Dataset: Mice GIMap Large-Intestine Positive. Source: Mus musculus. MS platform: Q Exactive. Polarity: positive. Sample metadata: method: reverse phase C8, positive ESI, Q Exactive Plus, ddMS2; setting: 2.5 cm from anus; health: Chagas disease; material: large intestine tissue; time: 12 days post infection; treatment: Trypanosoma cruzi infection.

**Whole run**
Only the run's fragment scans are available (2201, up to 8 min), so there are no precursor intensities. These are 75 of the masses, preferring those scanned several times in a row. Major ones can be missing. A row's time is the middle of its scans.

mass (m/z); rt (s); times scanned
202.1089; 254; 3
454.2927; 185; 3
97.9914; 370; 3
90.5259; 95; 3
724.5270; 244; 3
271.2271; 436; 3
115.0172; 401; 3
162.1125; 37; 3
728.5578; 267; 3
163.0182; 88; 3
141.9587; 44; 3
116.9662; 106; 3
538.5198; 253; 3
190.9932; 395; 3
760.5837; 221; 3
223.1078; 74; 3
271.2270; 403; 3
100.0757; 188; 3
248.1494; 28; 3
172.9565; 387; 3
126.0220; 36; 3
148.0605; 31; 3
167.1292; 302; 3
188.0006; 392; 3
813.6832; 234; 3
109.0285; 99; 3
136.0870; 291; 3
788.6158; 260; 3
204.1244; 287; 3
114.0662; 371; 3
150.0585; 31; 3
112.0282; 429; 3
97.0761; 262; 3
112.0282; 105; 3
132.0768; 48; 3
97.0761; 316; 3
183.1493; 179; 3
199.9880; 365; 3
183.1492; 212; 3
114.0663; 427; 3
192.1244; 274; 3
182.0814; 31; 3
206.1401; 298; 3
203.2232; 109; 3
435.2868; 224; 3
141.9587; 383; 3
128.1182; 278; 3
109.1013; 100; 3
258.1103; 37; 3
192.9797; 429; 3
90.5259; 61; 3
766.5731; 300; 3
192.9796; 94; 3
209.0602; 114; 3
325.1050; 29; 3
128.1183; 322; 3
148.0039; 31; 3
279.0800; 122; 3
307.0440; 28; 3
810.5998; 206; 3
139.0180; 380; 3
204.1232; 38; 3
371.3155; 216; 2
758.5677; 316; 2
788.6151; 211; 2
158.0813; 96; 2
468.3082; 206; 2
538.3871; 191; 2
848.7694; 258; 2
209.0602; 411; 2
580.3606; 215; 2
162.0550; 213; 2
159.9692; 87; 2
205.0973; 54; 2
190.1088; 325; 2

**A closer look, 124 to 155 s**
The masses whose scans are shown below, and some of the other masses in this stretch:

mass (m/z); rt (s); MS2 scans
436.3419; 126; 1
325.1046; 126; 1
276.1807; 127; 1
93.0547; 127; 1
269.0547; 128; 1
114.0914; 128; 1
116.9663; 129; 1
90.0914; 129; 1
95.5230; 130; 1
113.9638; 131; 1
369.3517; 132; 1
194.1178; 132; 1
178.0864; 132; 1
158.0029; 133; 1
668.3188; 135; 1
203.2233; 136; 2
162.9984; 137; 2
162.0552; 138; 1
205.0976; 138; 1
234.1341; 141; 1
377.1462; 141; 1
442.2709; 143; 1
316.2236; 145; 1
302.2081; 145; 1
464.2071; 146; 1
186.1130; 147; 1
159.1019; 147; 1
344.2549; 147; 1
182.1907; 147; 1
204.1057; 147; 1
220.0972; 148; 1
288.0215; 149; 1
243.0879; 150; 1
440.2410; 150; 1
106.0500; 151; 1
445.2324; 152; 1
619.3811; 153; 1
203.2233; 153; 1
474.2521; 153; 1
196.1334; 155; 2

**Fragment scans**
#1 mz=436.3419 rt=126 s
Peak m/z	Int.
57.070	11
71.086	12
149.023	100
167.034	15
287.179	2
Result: Ion C26H46NO4+, likely [M+NH4]+ of C26H42O4; structure open. Likely class: Benzene and substituted derivatives.
Structure candidates for C26H42O4 [M+NH4]+, most likely first: Dinonyl phthalate, CCCCCCCCCOC(=O)c1ccccc1C(=O)OCCCCCCCCC 11% | Octyl decyl phthalate, CCCCCCCCCCOC(=O)c1ccccc1C(=O)OCCCCCCCC 5% | 1-O-heptyl 2-O-undecyl benzene-1,2-dicarboxylate, CCCCCCCCCCCOC(=O)c1ccccc1C(=O)OCCCCCCC 4% | bis(2-ethylheptyl) benzene-1,2-dicarboxylate, CCCCCC(CC)COC(=O)c1ccccc1C(=O)OCC(CC)CCCCC 3% | not listed 77%
Annotated peaks: m/z 167.034 C8H7O4+ | m/z 149.023 C8H5O3+ | m/z 71.086 C5H11+ | m/z 57.070 C4H9+

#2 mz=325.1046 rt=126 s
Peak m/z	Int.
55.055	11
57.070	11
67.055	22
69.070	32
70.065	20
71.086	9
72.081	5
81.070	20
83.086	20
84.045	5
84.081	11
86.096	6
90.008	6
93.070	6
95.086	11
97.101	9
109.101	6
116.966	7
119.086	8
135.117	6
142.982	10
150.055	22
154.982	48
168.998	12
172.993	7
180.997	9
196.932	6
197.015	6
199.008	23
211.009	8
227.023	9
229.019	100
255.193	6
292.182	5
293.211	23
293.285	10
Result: Fragments with one fitting formula: 135.117 C10H15+, 119.086 C9H11+, 109.101 C8H13+, 97.101 C7H13+, 95.086 C7H11+, 93.070 C7H9+, 86.096 C5H12N+, 84.081 C5H10N+, 84.045 C4H6NO+, 83.086 C6H11+, 81.070 C6H9+, 72.081 C4H10N+, 71.086 C5H11+, 70.065 C4H8N+, 69.070 C5H9+, 67.055 C5H7+, 57.070 C4H9+, 55.055 C4H7+. No confident formula. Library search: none.

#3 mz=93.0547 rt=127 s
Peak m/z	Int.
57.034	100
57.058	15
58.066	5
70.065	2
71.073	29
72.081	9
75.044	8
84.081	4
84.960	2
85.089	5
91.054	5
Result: Likely Glycerol, OCC(O)CO (C3H8O3, [M+H]+). Likely class: Organooxygen compounds.
Structure candidates for C3H8O3 [M+H]+, most likely first: Glycerol, OCC(O)CO 80% | not listed 20%
Annotated peaks: m/z 75.044 C3H7O2+ | m/z 57.034 C3H5O+

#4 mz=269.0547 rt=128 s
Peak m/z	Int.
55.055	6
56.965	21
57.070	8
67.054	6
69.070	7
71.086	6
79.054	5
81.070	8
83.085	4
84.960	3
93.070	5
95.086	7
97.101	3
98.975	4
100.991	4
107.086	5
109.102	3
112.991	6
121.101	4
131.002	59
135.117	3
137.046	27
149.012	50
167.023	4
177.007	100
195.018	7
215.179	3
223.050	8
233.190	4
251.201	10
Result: Fragments with one fitting formula: 137.046 C5H5N4O+, 67.054 C5H7+, 57.070 C4H9+, 55.055 C4H7+. No confident formula. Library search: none.

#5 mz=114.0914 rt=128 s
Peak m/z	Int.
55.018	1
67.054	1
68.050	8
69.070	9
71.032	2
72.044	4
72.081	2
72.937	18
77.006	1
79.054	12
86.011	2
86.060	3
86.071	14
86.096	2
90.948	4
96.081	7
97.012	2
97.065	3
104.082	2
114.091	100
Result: [M+H]+ of C6H11NO; best candidate, uncertain: Caprolactam, OC1=NCCCCC1.
Structure candidates, most likely first: Caprolactam, OC1=NCCCCC1 as [M+H]+ 68% | Aminocaproic acid, NCCCCCC(=O)O as [M+H-H2O]+ 4% | not listed 28%
Annotated peaks: m/z 114.091 precursor | m/z 97.065 C6H9O+ | m/z 96.081 C6H10N+ | m/z 86.096 C5H12N+ | m/z 86.060 C4H8NO+ | m/z 79.054 C6H7+ | m/z 72.081 C4H10N+ | m/z 72.044 C3H6NO+ | m/z 69.070 C5H9+ | m/z 68.050 C4H6N+ | m/z 67.054 C5H7+ | m/z 55.018 C3H3O+

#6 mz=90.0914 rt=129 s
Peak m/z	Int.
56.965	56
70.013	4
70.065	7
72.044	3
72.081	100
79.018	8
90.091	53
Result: [M+H]+ of C4H11NO; a weak lead is Dimethylethanolamine, CN(C)CCO or something close to it. Likely class: Organonitrogen compounds.
Structure candidates for C4H11NO [M+H]+, most likely first: Dimethylethanolamine, CN(C)CCO 49% | not listed 51%
Annotated peaks: m/z 90.091 precursor | m/z 72.081 C4H10N+

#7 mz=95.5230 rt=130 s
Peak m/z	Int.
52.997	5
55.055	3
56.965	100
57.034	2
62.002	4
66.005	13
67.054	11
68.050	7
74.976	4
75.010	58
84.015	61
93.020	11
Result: No confident formula. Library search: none.

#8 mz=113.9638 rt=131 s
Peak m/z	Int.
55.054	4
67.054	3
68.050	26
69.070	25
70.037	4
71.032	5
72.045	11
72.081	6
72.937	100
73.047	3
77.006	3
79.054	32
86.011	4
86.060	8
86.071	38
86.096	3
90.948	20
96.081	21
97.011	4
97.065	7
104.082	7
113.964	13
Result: Likely iron adduct ion: FeC2H4NO+.

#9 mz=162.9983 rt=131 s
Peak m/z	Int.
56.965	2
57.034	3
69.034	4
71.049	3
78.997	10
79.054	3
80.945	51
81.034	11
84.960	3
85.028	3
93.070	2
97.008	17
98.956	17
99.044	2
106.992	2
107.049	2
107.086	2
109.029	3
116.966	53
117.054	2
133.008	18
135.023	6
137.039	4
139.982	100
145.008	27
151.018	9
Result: Likely inorganic or metal-containing ion. This scan alone may not settle the call.

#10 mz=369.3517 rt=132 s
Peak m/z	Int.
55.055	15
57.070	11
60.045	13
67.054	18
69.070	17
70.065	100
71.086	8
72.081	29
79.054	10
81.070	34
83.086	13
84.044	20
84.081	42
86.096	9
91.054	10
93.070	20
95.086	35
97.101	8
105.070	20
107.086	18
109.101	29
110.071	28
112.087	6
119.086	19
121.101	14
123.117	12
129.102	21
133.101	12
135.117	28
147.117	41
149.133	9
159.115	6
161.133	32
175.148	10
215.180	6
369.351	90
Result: Fragments with one fitting formula: 161.133 C12H17+, 149.133 C11H17+, 147.117 C11H15+, 135.117 C10H15+, 133.101 C10H13+, 129.102 C6H13N2O+, 123.117 C9H15+, 121.101 C9H13+, 119.086 C9H11+, 112.087 C5H10N3+, 110.071 C5H8N3+, 109.101 C8H13+, 107.086 C8H11+, 105.070 C8H9+, 97.101 C7H13+, 95.086 C7H11+, 93.070 C7H9+, 91.054 C7H7+, 86.096 C5H12N+, 84.081 C5H10N+, 84.044 C4H6NO+, 83.086 C6H11+, 81.070 C6H9+, 79.054 C6H7+, 72.081 C4H10N+, 71.086 C5H11+, 70.065 C4H8N+, 69.070 C5H9+, 67.054 C5H7+, 60.045 C2H6NO+, 57.070 C4H9+, 55.055 C4H7+. No confident formula. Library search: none.

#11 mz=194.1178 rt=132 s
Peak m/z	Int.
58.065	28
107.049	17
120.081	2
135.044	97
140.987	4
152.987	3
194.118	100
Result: [M]+ of C11H16NO2; best candidate, uncertain: (4-carboxyphenyl)methyl-trimethylazanium, C[N+](C)(C)Cc1ccc(C(=O)O)cc1.
Structure candidates for C11H16NO2 [M]+, most likely first: (4-carboxyphenyl)methyl-trimethylazanium, C[N+](C)(C)Cc1ccc(C(=O)O)cc1 57% | (3-carboxyphenyl)methyl-trimethylazanium, C[N+](C)(C)Cc1cccc(C(=O)O)c1 6% | not listed 37%
Annotated peaks: m/z 194.118 precursor | m/z 135.044 C8H7O2+ | m/z 107.049 C7H7O+ | m/z 58.065 C3H8N+

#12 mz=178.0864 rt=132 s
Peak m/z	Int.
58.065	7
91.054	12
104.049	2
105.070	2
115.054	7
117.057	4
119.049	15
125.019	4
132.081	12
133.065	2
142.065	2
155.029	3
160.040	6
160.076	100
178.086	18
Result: Likely 5-Hydroxytryptophol, OCCc1c[nH]c2ccc(O)cc12 (C10H11NO2, [M+H]+). Likely class: Indoles and derivatives.
Structure candidates for C10H11NO2 [M+H]+, most likely first: 5-Hydroxytryptophol, OCCc1c[nH]c2ccc(O)cc12 85% | not listed 15%
Annotated peaks: m/z 178.086 precursor | m/z 160.076 C10H10NO+ | m/z 132.081 C9H10N+ | m/z 119.049 C8H7O+ | m/z 115.054 C9H7+ | m/z 91.054 C7H7+ | m/z 58.065 C3H8N+

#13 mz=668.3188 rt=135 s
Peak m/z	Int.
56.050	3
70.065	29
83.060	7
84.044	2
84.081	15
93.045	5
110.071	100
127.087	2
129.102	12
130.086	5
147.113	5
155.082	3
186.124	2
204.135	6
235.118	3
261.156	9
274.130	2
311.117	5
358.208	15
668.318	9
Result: Ion C28H46N9O8S+, likely [M+H]+ of C28H45N9O8S; structure open.
Structure candidates for C28H45N9O8S [M+H]+, most likely first: CSCCC(NC(C)=O)C(=O)NC(Cc1cnc[nH]1)C(=O)N1CCCC1C(=O)NCC(=O)NCC(=O)NC(CCCCN)C(=O)O (in silico) 18% | not listed 82%
Annotated peaks: m/z 668.318 precursor | m/z 358.208 C15H28N5O5+ | m/z 204.135 C8H18N3O3+ | m/z 147.113 C6H15N2O2+ | m/z 130.086 C6H12NO2+ | m/z 129.102 C6H13N2O+ | m/z 110.071 C5H8N3+ | m/z 93.045 C5H5N2+ | m/z 84.081 C5H10N+ | m/z 83.060 C4H7N2+ | m/z 70.065 C4H8N+

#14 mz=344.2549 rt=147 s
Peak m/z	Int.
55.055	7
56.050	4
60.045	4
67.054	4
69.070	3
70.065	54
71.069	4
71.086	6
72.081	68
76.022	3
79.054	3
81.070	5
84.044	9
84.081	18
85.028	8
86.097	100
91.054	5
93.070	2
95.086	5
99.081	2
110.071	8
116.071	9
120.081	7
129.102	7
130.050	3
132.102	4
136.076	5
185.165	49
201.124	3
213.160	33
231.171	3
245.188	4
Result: Ion C17H34N3O4+, likely [M+H]+ of C17H33N3O4; structure open.
Annotated peaks: m/z 213.160 C11H21N2O2+ | m/z 185.165 C10H21N2O+ | m/z 136.076 C8H10NO+ | m/z 129.102 C6H13N2O+ | m/z 120.081 C8H10N+ | m/z 116.071 C5H10NO2+ | m/z 110.071 C5H8N3+ | m/z 95.086 C7H11+ | m/z 91.054 C7H7+ | m/z 86.097 C5H12N+ | m/z 85.028 C4H5O2+ | m/z 84.081 C5H10N+ | m/z 84.044 C4H6NO+ | m/z 81.070 C6H9+ | m/z 72.081 C4H10N+ | m/z 71.086 C5H11+ | m/z 70.065 C4H8N+ | m/z 55.055 C4H7+

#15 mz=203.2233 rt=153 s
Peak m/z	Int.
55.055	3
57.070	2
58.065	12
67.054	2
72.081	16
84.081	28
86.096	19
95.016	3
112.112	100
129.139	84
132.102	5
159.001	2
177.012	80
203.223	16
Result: Likely Spermine, NCCCNCCCCNCCCN (C10H26N4, [M+H]+).

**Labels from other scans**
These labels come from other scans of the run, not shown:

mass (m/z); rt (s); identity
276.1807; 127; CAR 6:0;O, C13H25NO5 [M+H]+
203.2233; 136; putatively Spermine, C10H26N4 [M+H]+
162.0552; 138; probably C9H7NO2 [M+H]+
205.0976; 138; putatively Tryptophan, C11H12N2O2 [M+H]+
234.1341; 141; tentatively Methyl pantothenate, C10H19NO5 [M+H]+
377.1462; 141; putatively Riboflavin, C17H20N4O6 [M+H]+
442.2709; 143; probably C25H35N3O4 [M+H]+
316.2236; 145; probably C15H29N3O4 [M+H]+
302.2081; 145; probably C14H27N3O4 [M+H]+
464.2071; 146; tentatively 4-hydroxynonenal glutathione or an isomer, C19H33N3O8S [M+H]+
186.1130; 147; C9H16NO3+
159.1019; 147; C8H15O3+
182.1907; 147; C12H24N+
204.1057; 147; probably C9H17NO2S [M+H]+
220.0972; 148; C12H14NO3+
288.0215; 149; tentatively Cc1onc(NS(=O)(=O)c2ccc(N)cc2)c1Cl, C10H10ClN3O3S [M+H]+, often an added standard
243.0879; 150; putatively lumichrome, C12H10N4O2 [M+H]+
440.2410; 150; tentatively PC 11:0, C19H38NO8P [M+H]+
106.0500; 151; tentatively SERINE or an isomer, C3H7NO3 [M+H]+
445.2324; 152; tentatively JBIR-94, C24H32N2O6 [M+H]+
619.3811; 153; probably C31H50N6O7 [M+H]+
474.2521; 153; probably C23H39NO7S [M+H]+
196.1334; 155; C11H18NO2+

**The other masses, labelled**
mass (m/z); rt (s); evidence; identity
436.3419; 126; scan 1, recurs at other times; probably C26H42O4 [M+NH4]+ (perhaps background, or a peak's tail)
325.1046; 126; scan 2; unassigned
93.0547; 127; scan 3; likely Glycerol, C3H8O3 [M+H]+
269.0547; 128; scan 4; unassigned
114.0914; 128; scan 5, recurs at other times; tentatively Caprolactam, C6H11NO [M+H]+, usually a lab contaminant (perhaps background, or a peak's tail)
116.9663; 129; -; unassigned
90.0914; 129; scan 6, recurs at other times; tentatively Dimethylethanolamine or an isomer, C4H11NO [M+H]+ (perhaps background, or a peak's tail)
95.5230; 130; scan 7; unassigned
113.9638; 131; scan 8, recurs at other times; probably an iron adduct ion (perhaps background, or a peak's tail)
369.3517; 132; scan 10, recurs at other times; unassigned (perhaps background, or a peak's tail)
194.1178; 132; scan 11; tentatively (4-carboxyphenyl)methyl-trimethylazanium, C11H16NO2 [M]+, usually a lab contaminant
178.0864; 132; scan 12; likely 5-Hydroxytryptophol, C10H11NO2 [M+H]+
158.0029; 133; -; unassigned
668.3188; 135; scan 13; probably C28H45N9O8S [M+H]+
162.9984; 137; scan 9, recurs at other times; probably an inorganic or metal-containing ion (perhaps background, or a peak's tail)
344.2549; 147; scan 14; probably C17H33N3O4 [M+H]+
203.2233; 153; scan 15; likely Spermine, C10H26N4 [M+H]+